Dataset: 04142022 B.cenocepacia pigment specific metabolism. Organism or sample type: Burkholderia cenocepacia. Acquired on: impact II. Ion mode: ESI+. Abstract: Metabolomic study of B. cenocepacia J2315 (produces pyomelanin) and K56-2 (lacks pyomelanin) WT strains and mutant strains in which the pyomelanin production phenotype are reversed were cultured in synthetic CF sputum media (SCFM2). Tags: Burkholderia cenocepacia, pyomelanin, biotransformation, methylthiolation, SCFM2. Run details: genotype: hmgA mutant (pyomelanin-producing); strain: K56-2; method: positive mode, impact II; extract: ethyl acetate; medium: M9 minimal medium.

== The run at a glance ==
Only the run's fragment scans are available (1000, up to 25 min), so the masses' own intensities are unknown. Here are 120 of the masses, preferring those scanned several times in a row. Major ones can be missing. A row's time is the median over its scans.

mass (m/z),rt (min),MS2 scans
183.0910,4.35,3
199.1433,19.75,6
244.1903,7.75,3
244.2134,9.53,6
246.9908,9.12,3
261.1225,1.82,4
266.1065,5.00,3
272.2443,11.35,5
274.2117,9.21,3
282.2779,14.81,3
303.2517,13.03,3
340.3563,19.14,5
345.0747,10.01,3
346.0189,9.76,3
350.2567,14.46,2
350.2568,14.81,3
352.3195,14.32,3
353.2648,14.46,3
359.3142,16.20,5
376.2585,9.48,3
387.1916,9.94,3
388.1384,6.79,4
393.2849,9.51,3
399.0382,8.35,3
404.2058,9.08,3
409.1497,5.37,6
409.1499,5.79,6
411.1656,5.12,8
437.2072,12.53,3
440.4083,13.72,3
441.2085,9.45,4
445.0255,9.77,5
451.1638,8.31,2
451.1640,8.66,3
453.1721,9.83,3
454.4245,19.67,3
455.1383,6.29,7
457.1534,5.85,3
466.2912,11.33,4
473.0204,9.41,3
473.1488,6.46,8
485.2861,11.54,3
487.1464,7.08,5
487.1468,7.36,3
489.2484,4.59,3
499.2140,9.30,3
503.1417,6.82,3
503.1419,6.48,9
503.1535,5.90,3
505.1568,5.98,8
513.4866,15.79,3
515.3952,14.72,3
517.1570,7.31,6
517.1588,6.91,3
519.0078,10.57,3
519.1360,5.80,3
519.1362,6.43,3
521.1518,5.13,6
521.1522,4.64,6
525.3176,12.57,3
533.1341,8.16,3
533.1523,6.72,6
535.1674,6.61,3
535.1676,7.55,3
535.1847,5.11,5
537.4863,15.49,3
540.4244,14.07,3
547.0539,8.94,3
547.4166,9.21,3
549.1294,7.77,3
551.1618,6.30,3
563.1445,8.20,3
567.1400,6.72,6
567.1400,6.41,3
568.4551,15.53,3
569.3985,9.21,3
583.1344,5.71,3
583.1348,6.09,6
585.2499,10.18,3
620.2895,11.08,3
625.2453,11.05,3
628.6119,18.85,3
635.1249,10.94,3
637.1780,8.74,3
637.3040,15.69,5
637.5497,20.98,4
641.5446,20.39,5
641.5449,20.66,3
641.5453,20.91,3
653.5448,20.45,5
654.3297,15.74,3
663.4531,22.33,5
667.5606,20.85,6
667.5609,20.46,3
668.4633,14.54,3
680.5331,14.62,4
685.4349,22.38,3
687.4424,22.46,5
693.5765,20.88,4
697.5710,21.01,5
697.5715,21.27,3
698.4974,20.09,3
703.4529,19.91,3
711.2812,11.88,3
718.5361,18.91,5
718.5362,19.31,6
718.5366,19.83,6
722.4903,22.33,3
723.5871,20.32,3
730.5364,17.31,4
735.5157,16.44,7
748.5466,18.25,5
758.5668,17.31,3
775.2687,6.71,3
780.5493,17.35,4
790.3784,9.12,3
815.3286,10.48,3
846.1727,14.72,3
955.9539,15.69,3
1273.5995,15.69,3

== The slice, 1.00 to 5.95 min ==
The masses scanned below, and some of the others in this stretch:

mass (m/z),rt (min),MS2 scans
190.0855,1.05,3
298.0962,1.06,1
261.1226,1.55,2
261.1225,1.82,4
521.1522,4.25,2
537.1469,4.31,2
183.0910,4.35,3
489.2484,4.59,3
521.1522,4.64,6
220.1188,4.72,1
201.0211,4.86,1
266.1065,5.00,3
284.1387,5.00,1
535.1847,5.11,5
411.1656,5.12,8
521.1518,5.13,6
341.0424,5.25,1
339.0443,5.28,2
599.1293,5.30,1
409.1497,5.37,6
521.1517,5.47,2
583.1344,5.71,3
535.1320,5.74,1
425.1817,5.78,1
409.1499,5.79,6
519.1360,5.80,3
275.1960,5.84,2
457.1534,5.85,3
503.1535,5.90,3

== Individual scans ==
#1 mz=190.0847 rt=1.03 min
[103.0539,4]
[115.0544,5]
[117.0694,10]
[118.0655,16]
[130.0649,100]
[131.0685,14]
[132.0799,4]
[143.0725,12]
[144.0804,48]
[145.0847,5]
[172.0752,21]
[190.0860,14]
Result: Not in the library, but it fragments like Indolelactic acid (O=C(O)C(O)Cc1c[nH]c2ccccc12) offset by -15.9949 = -O. Ion C11H12NO2+, neutral C11H11NO2. Suggests one oxygen fewer (a deoxy form). The link is tentative.
Peak formulas, by exact mass:
- m/z 190.0860 C11H12NO2+ (precursor)
- m/z 172.0752 C11H10NO+ (H2O lost)
- m/z 144.0804 C10H10N+ (CH2O2 lost)
- m/z 143.0725 C10H9N+•
- m/z 132.0799 C9H10N+ (C2H2O2 lost)
- m/z 130.0649 C9H8N+ (C2H4O2 lost)
- m/z 118.0655 C8H8N+ (C3H4O2 lost)
- m/z 117.0694 C9H9+ (C2H3NO2 lost)
- m/z 115.0544 C9H7+ (C2H5NO2 lost)
- m/z 103.0539 C8H7+ (C3H5NO2 lost)

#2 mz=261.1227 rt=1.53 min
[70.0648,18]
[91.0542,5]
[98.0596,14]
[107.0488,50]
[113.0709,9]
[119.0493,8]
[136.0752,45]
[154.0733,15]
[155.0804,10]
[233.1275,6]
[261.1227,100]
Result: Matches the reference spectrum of cyclo(tyrosyl-prolyl). Formula C14H16N2O3, ion [M+H]+, structure O=C1C(Cc2ccc(O)cc2)N=C(O)C2CCCN12. A positional isomer or stereoisomer could give the same spectrum.
Peak formulas, by exact mass:
- m/z 261.1227 C14H17N2O3+ (precursor)
- m/z 233.1275 C13H17N2O2+ (CO lost)
- m/z 155.0804 C7H11N2O2+ (*C1N=C(O)C2CCCN2C1=O)
- m/z 154.0733 C7H10N2O2+•
- m/z 136.0752 C8H10NO+ tyrosine immonium
- m/z 119.0493 C8H7O+
- m/z 113.0709 C5H9N2O+
- m/z 107.0488 C7H7O+ hydroxybenzyl
- m/z 98.0596 C5H8NO+
- m/z 70.0648 C4H8N+ pyrrolinium (proline/pyrrolidine immonium)

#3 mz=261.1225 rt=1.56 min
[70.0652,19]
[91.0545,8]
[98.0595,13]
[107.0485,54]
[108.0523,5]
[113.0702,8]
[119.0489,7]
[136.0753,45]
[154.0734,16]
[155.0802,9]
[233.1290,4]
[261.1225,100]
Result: cyclo(tyrosyl-prolyl), C14H16N2O3, [M+H]+, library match (level 2). SMILES N1=C(O)C2CCCN2C(=O)C1Cc1ccc(O)cc1 A positional isomer or stereoisomer could give the same spectrum.
Peak formulas, by exact mass:
- m/z 261.1225 C14H17N2O3+ (precursor)
- m/z 155.0802 C7H11N2O2+ (*C1N=C(O)C2CCCN2C1=O)
- m/z 154.0734 C7H10N2O2+•
- m/z 136.0753 C8H10NO+ tyrosine immonium
- m/z 119.0489 C8H7O+
- m/z 113.0702 C5H9N2O+
- m/z 107.0485 C7H7O+ hydroxybenzyl
- m/z 98.0595 C5H8NO+
- m/z 91.0545 C7H7+ benzyl/tropylium
- m/z 70.0652 C4H8N+ pyrrolinium (proline/pyrrolidine immonium)

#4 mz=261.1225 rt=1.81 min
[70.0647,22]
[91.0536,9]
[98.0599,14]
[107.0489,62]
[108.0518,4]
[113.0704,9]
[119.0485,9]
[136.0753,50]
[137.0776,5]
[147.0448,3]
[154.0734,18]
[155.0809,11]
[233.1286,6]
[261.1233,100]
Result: Level 2: cyclo(tyrosyl-prolyl) | C14H16N2O3 | [M+H]+ | OC1=NC(Cc2ccc(O)cc2)C(=O)N2CCCC12.
Peak formulas, by exact mass:
- m/z 261.1233 C14H17N2O3+ (precursor)
- m/z 233.1286 C13H17N2O2+ (CO lost)
- m/z 155.0809 C7H11N2O2+ (*C1N=C(O)C2CCCN2C1=O)
- m/z 154.0734 C7H10N2O2+•
- m/z 136.0753 C8H10NO+ tyrosine immonium
- m/z 119.0485 C8H7O+
- m/z 113.0704 C5H9N2O+
- m/z 107.0489 C7H7O+ hydroxybenzyl
- m/z 98.0599 C5H8NO+
- m/z 91.0536 C7H7+ benzyl/tropylium
- m/z 70.0647 C4H8N+ pyrrolinium (proline/pyrrolidine immonium)

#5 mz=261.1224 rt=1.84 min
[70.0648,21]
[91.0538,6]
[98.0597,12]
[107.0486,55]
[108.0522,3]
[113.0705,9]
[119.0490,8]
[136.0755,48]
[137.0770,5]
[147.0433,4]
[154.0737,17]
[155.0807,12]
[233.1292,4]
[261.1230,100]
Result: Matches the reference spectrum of cyclo(tyrosyl-prolyl). Formula C14H16N2O3, ion [M+H]+, structure O=C1C(Cc2ccc(O)cc2)N=C(O)C2CCCN12.
Peak formulas, by exact mass:
- m/z 261.1230 C14H17N2O3+ (precursor)
- m/z 155.0807 C7H11N2O2+ (*C1N=C(O)C2CCCN2C1=O)
- m/z 154.0737 C7H10N2O2+•
- m/z 147.0433 C9H7O2+
- m/z 136.0755 C8H10NO+ tyrosine immonium
- m/z 119.0490 C8H7O+
- m/z 113.0705 C5H9N2O+
- m/z 107.0486 C7H7O+ hydroxybenzyl
- m/z 98.0597 C5H8NO+
- m/z 91.0538 C7H7+ benzyl/tropylium
- m/z 70.0648 C4H8N+ pyrrolinium (proline/pyrrolidine immonium)

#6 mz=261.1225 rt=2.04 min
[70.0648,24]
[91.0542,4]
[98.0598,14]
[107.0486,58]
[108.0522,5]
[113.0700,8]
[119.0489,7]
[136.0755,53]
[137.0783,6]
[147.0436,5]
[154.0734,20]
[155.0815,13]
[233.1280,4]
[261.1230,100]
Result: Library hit: cyclo(tyrosyl-prolyl); C14H16N2O3; [M+H]+; c1cc(CC2N=C(O)C3CCCN3C2=O)ccc1O. Isomers are not excluded.
Peak formulas, by exact mass:
- m/z 261.1230 C14H17N2O3+ (precursor)
- m/z 233.1280 C13H17N2O2+ (CO lost)
- m/z 155.0815 C7H11N2O2+ (*C1N=C(O)C2CCCN2C1=O)
- m/z 154.0734 C7H10N2O2+•
- m/z 147.0436 C9H7O2+
- m/z 136.0755 C8H10NO+ tyrosine immonium
- m/z 119.0489 C8H7O+
- m/z 113.0700 C5H9N2O+
- m/z 107.0486 C7H7O+ hydroxybenzyl
- m/z 98.0598 C5H8NO+
- m/z 91.0542 C7H7+ benzyl/tropylium
- m/z 70.0648 C4H8N+ pyrrolinium (proline/pyrrolidine immonium)

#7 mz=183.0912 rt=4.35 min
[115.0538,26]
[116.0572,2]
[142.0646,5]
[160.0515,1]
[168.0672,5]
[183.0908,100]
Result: Best structure, with high confidence: Harman, Cc1nccc2c1[nH]c1ccccc12 (C12H10N2, [M+H]+).
Chance of each structure for C12H10N2 [M+H]+:
- Harman, Cc1nccc2c1[nH]c1ccccc12 (0.92)
- not listed (0.08)
Peak formulas, by exact mass:
- m/z 183.0908 C12H11N2+ (precursor)
- m/z 168.0672 C11H8N2+•
- m/z 142.0646 C10H8N+ (C2H3N lost)
- m/z 115.0538 C9H7+ (C3H4N2 lost)

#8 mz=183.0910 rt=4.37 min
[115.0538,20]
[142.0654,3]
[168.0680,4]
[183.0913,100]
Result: Best structure, with high confidence: Harman, Cc1nccc2c1[nH]c1ccccc12 (C12H10N2, [M+H]+).
Chance of each structure for C12H10N2 [M+H]+:
- Harman, Cc1nccc2c1[nH]c1ccccc12 (0.92)
- not listed (0.08)
Peak formulas, by exact mass:
- m/z 183.0913 C12H11N2+ (precursor)
- m/z 168.0680 C11H8N2+•
- m/z 142.0654 C10H8N+ (C2H3N lost)
- m/z 115.0538 C9H7+ (C3H4N2 lost)

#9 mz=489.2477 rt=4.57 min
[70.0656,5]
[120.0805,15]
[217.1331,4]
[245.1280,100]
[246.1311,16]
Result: Composition C28H33N4O4+; not identified further. Likely class: Carboxylic acids and derivatives.
Peak formulas, by exact mass:
- m/z 245.1280 C14H17N2O2+
- m/z 217.1331 C13H17N2O+
- m/z 120.0805 C8H10N+
- m/z 70.0656 C4H8N+

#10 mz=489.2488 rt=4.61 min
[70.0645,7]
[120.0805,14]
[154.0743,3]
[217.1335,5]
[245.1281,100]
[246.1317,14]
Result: Composition C28H33N4O4+; not identified further. Likely class: Carboxylic acids and derivatives.
Peak formulas, by exact mass:
- m/z 245.1281 C14H17N2O2+
- m/z 217.1335 C13H17N2O+
- m/z 120.0805 C8H10N+
- m/z 70.0645 C4H8N+

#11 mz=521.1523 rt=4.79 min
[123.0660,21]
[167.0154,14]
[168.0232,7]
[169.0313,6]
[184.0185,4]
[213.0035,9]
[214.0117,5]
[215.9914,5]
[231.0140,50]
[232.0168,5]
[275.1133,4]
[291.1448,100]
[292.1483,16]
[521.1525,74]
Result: Formula only (level 4): C20H21FN8O8, [M+H]+.
Peak formulas, by exact mass:
- m/z 521.1525 C20H22FN8O8+ (precursor)
- m/z 213.0035 C5H6FO8+
- m/z 123.0660 C5H7N4+

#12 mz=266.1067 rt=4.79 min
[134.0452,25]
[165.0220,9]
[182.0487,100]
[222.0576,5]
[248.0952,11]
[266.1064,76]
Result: [M+H]+ of C11H15N5OS, probably CSc1nc(NCC=C(C)CO)c2[nH]cnc2n1. Likely class: Imidazopyrimidines.
Chance of each structure for C11H15N5OS [M+H]+:
- CSc1nc(NCC=C(C)CO)c2[nH]cnc2n1 (0.79)
- not listed (0.21)
Peak formulas, by exact mass:
- m/z 266.1064 C11H16N5OS+ (precursor)
- m/z 248.0952 C11H14N5S+ (H2O lost)
- m/z 182.0487 C6H8N5S+ (*Nc1nc(SC)nc2nc[nH]c12)
- m/z 165.0220 C6H5N4S+ (*c1nc(SC)nc2nc[nH]c12)
- m/z 134.0452 C5H4N5+

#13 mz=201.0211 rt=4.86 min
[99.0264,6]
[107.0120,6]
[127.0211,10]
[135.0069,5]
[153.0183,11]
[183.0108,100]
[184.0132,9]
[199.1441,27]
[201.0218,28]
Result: C8H9O4S+; most likely C8H8O4S as [M+H]+. No structure assigned.
Chance of each structure for C8H8O4S [M+H]+:
- CSc1cc(O)c(C(=O)O)cc1O (in silico) (0.07)
- CSc1ccc(C(=O)O)c(O)c1O (in silico) (0.03)
- CSc1cc(O)c(O)c(C(=O)O)c1 (in silico) (0.03)
- not listed (0.87)
Peak formulas, by exact mass:
- m/z 201.0218 C8H9O4S+ (precursor)
- m/z 183.0108 C8H7O3S+ (H2O lost)
- m/z 153.0183 C7H5O4+ (CH4S lost)
- m/z 127.0211 C6H7OS+ (C2H2O3 lost)
- m/z 99.0264 C5H7S+

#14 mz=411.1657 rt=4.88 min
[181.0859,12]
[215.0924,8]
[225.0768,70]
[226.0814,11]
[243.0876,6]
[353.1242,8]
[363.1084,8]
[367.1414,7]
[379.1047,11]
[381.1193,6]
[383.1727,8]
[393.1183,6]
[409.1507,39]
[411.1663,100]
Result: Tentative formulas, best first: C21H23N4O5+, score 0.18.

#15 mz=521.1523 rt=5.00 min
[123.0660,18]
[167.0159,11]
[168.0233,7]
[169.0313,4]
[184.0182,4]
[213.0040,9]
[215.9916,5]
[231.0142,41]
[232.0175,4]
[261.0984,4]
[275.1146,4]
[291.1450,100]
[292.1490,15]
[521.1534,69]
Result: Best formula C20H21FN8O8 as [M+H]+; not identified further.
Peak formulas, by exact mass:
- m/z 521.1534 C20H22FN8O8+ (precursor)
- m/z 261.0984 C9H14FN4O4+
- m/z 123.0660 C5H7N4+

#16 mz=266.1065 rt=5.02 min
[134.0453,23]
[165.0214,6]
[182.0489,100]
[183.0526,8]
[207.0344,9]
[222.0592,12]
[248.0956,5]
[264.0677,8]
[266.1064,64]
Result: [M+H]+ of C11H15N5OS, probably CSc1nc(NCC=C(C)CO)c2[nH]cnc2n1.
Chance of each structure for C11H15N5OS [M+H]+:
- CSc1nc(NCC=C(C)CO)c2[nH]cnc2n1 (0.72)
- not listed (0.28)
Peak formulas, by exact mass:
- m/z 266.1064 C11H16N5OS+ (precursor)
- m/z 248.0956 C11H14N5S+ (H2O lost)
- m/z 182.0489 C6H8N5S+ (*Nc1nc(SC)nc2nc[nH]c12)
- m/z 165.0214 C6H5N4S+ (*c1nc(SC)nc2nc[nH]c12)
- m/z 134.0453 C5H4N5+

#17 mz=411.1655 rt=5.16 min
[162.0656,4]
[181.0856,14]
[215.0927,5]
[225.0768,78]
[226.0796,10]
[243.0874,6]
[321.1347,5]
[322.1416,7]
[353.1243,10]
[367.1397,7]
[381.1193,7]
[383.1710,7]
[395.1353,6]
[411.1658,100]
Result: Tentative formulas, best first: C16H28N4NaO5S+, score 0.09.

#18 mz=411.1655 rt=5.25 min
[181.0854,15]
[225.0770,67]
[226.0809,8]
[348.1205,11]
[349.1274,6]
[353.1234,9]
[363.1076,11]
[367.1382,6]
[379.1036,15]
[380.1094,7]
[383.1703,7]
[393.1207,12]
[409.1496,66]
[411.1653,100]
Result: Tentative formulas, best first: C21H23N4O5+, score 0.16. Neutral losses: CO to 383.1703.

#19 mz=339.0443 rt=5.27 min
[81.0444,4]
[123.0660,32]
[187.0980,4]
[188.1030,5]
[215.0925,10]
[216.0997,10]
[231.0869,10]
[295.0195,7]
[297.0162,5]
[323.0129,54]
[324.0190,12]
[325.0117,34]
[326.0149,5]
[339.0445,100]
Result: [M+H]+ of C13H15BrN4O2, probably Brodimoprim, COc1cc(Cc2cnc(N)nc2N)cc(OC)c1Br. Likely class: Phenol ethers.
Chance of each structure for C13H15BrN4O2 [M+H]+:
- Brodimoprim, COc1cc(Cc2cnc(N)nc2N)cc(OC)c1Br (0.78)
- COc1cc(Cc2cnc(N)nc2N)cc(Br)c1OC (0.12)
- not listed (0.10)
Peak formulas, by exact mass:
- m/z 339.0445 C13H16BrN4O2+ (precursor)
- m/z 323.0129 C12H12BrN4O2+ (CH4 lost)
- m/z 231.0869 C11H11N4O2+
- m/z 216.0997 C11H12N4O+•
- m/z 215.0925 C11H11N4O+
- m/z 187.0980 C10H11N4+
- m/z 123.0660 C5H7N4+ (*Cc1cnc(N)nc1N)
- m/z 81.0444 C4H5N2+

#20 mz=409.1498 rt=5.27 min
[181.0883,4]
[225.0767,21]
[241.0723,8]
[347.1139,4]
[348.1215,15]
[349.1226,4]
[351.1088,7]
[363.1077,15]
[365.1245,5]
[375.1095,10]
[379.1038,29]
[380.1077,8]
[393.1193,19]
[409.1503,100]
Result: Tentative formulas, best first: C21H21N4O5+, score 0.11. Neutral losses: C2H6O to 363.1077.

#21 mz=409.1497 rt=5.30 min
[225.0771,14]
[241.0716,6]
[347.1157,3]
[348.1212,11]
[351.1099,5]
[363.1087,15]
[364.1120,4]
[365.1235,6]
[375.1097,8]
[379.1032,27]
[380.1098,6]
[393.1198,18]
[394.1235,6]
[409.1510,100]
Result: Tentative formulas, best first: C15H32NaO7P2+, score 0.12. Neutral losses: C2H6O to 363.1087.

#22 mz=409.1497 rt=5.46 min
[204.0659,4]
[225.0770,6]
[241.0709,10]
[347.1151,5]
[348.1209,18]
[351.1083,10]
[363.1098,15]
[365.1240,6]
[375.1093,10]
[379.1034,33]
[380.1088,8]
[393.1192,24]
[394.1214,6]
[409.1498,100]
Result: Tentative formulas, best first: C21H21N4O5+, score 0.26.

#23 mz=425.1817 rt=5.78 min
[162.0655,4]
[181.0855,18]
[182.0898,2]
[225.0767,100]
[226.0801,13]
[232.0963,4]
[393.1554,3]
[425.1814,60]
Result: Tentative formulas, best first: C17H30N4NaO5S+, score 0.10.

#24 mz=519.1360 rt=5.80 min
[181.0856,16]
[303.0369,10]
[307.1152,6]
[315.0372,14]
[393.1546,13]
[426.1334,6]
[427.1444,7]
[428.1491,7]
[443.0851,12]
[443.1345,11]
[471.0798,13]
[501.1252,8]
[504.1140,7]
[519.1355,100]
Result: Neutral losses: H2O to 501.1252.

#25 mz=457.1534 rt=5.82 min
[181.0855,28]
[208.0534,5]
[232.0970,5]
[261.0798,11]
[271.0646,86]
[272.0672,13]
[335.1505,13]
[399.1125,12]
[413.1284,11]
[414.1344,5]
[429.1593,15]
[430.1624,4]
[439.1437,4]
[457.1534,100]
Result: C22H25N4O5S+; most likely C22H24N4O5S as [M+H]+. No structure assigned.
Peak formulas, by exact mass:
- m/z 457.1534 C22H25N4O5S+ (precursor)
- m/z 439.1437 C22H23N4O4S+ (H2O lost)
- m/z 429.1593 C21H25N4O4S+ (CO lost)
- m/z 399.1125 C21H21NO5S+•
- m/z 335.1505 C21H21NO3+•
- m/z 271.0646 C13H11N4OS+
- m/z 261.0798 C12H13N4OS+
- m/z 208.0534 C9H10N3OS+
- m/z 181.0855 C10H13O3+

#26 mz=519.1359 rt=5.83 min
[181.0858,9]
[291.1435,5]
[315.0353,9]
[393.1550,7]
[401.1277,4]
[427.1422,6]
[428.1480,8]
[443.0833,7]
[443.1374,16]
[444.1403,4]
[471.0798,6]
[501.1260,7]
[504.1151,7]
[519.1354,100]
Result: Neutral losses: H2O to 501.1260.

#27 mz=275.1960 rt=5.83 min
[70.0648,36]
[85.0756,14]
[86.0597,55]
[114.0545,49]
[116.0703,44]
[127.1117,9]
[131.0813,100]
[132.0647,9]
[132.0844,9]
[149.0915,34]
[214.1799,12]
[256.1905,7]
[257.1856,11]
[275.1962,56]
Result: C13H27N2O4+; most likely C13H26N2O4 as [M+H]+. No structure assigned. Likely class: Carboxylic acids and derivatives.
Chance of each structure for C13H26N2O4 [M+H]+:
- CCCCCCCC(=O)N(O)CCCC(N)C(=O)O (in silico) (0.13)
- not listed (0.87)
Peak formulas, by exact mass:
- m/z 275.1962 C13H27N2O4+ (precursor)
- m/z 257.1856 C13H25N2O3+ (H2O lost)
- m/z 214.1799 C12H24NO2+ (CH3NO2 lost)
- m/z 149.0915 C5H13N2O3+
- m/z 132.0647 C5H10NO3+
- m/z 131.0813 C5H11N2O2+
- m/z 127.1117 C8H15O+
- m/z 116.0703 C5H10NO2+
- m/z 114.0545 C5H8NO2+
- m/z 86.0597 C4H8NO+
- m/z 85.0756 C4H9N2+
- m/z 70.0648 C4H8N+

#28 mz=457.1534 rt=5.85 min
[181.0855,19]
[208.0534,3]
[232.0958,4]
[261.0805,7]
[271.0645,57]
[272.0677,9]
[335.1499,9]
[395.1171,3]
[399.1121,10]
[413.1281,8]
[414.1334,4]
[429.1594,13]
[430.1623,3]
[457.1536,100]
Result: C22H25N4O5S+; most likely C22H24N4O5S as [M+H]+. No structure assigned.
Peak formulas, by exact mass:
- m/z 457.1536 C22H25N4O5S+ (precursor)
- m/z 335.1499 C19H19N4O2+
- m/z 271.0645 C13H11N4OS+
- m/z 232.0958 C13H14NO3+
- m/z 208.0534 C9H10N3OS+
- m/z 181.0855 C10H13O3+

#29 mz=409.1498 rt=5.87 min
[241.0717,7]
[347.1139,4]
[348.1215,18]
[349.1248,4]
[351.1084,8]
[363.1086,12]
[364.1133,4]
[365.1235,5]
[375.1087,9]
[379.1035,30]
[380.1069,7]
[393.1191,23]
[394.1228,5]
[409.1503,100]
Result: Level 3: related to the [M+H]+ ion of 5-(3,4,5-Trimethoxybenzoyl)-2,4-pyrimidinediamine, COc1cc(C(=O)c2cnc(N)nc2N)cc(OC)c1OC, with +C7H4O (+104.0262 Da). That gives C21H20N4O5 ([M+H]+). Treat the relationship as a lead only.
Peak formulas, by exact mass:
- m/z 409.1503 C21H21N4O5+ (precursor)
- m/z 393.1191 C20H17N4O5+ (CH4 lost)
- m/z 379.1035 C19H15N4O5+ (C2H6 lost)
- m/z 375.1087 C20H15N4O4+
- m/z 365.1235 C19H17N4O4+ (C2H4O lost)
- m/z 363.1086 C19H15N4O4+ (C2H6O lost)
- m/z 351.1084 C18H15N4O4+ (C3H6O lost)
- m/z 241.0717 C12H9N4O2+

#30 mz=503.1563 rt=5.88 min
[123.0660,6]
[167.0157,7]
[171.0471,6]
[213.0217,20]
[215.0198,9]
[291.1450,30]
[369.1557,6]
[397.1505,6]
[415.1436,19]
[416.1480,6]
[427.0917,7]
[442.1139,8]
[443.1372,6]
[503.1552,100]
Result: Fragments with one fitting formula: 123.0660 C5H7N4+.

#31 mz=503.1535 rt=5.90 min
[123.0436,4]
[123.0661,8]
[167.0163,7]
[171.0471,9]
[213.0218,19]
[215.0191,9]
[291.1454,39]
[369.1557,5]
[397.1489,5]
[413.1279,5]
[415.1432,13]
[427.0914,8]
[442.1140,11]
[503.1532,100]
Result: Fragments with one fitting formula: 123.0661 C5H7N4+, 123.0436 C7H7O2+.

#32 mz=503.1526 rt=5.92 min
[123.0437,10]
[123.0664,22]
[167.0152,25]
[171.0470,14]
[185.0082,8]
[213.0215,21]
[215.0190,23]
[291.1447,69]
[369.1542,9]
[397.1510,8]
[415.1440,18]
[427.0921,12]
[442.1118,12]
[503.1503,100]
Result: Fragments with one fitting formula: 123.0664 C5H7N4+, 123.0437 C7H7O2+.

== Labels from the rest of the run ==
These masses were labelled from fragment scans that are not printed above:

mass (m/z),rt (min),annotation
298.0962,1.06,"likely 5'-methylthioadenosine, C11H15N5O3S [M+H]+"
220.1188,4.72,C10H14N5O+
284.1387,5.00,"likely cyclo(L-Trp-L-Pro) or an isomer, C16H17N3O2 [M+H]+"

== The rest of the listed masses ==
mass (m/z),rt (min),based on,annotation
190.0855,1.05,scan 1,C11H12NO2+
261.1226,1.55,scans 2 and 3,"putatively cyclo(tyrosyl-prolyl), C14H16N2O3 [M+H]+"
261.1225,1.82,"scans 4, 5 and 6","putatively cyclo(tyrosyl-prolyl), C14H16N2O3 [M+H]+"
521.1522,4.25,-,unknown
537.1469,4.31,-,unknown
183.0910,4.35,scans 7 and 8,"Harman, C12H10N2 [M+H]+"
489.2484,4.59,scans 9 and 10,C28H33N4O4+
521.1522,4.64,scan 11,probably C20H21FN8O8 [M+H]+
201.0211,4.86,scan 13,probably C8H8O4S [M+H]+
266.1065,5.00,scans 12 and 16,"likely CSc1nc(NCC=C(C)CO)c2[nH]cnc2n1, C11H15N5OS [M+H]+"
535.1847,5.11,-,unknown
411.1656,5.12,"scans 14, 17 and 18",unknown
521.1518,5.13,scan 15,probably C20H21FN8O8 [M+H]+
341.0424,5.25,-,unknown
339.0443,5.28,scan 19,"likely Brodimoprim, C13H15BrN4O2 [M+H]+"
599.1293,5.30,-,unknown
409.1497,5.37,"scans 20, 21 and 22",unknown
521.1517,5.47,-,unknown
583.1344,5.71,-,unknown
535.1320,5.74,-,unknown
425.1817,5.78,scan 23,unknown
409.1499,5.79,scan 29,probably C21H20N4O5 [M+H]+
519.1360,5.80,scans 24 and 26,unknown
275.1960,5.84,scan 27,probably C13H26N2O4 [M+H]+
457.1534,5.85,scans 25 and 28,probably C22H24N4O5S [M+H]+
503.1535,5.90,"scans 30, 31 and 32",unknown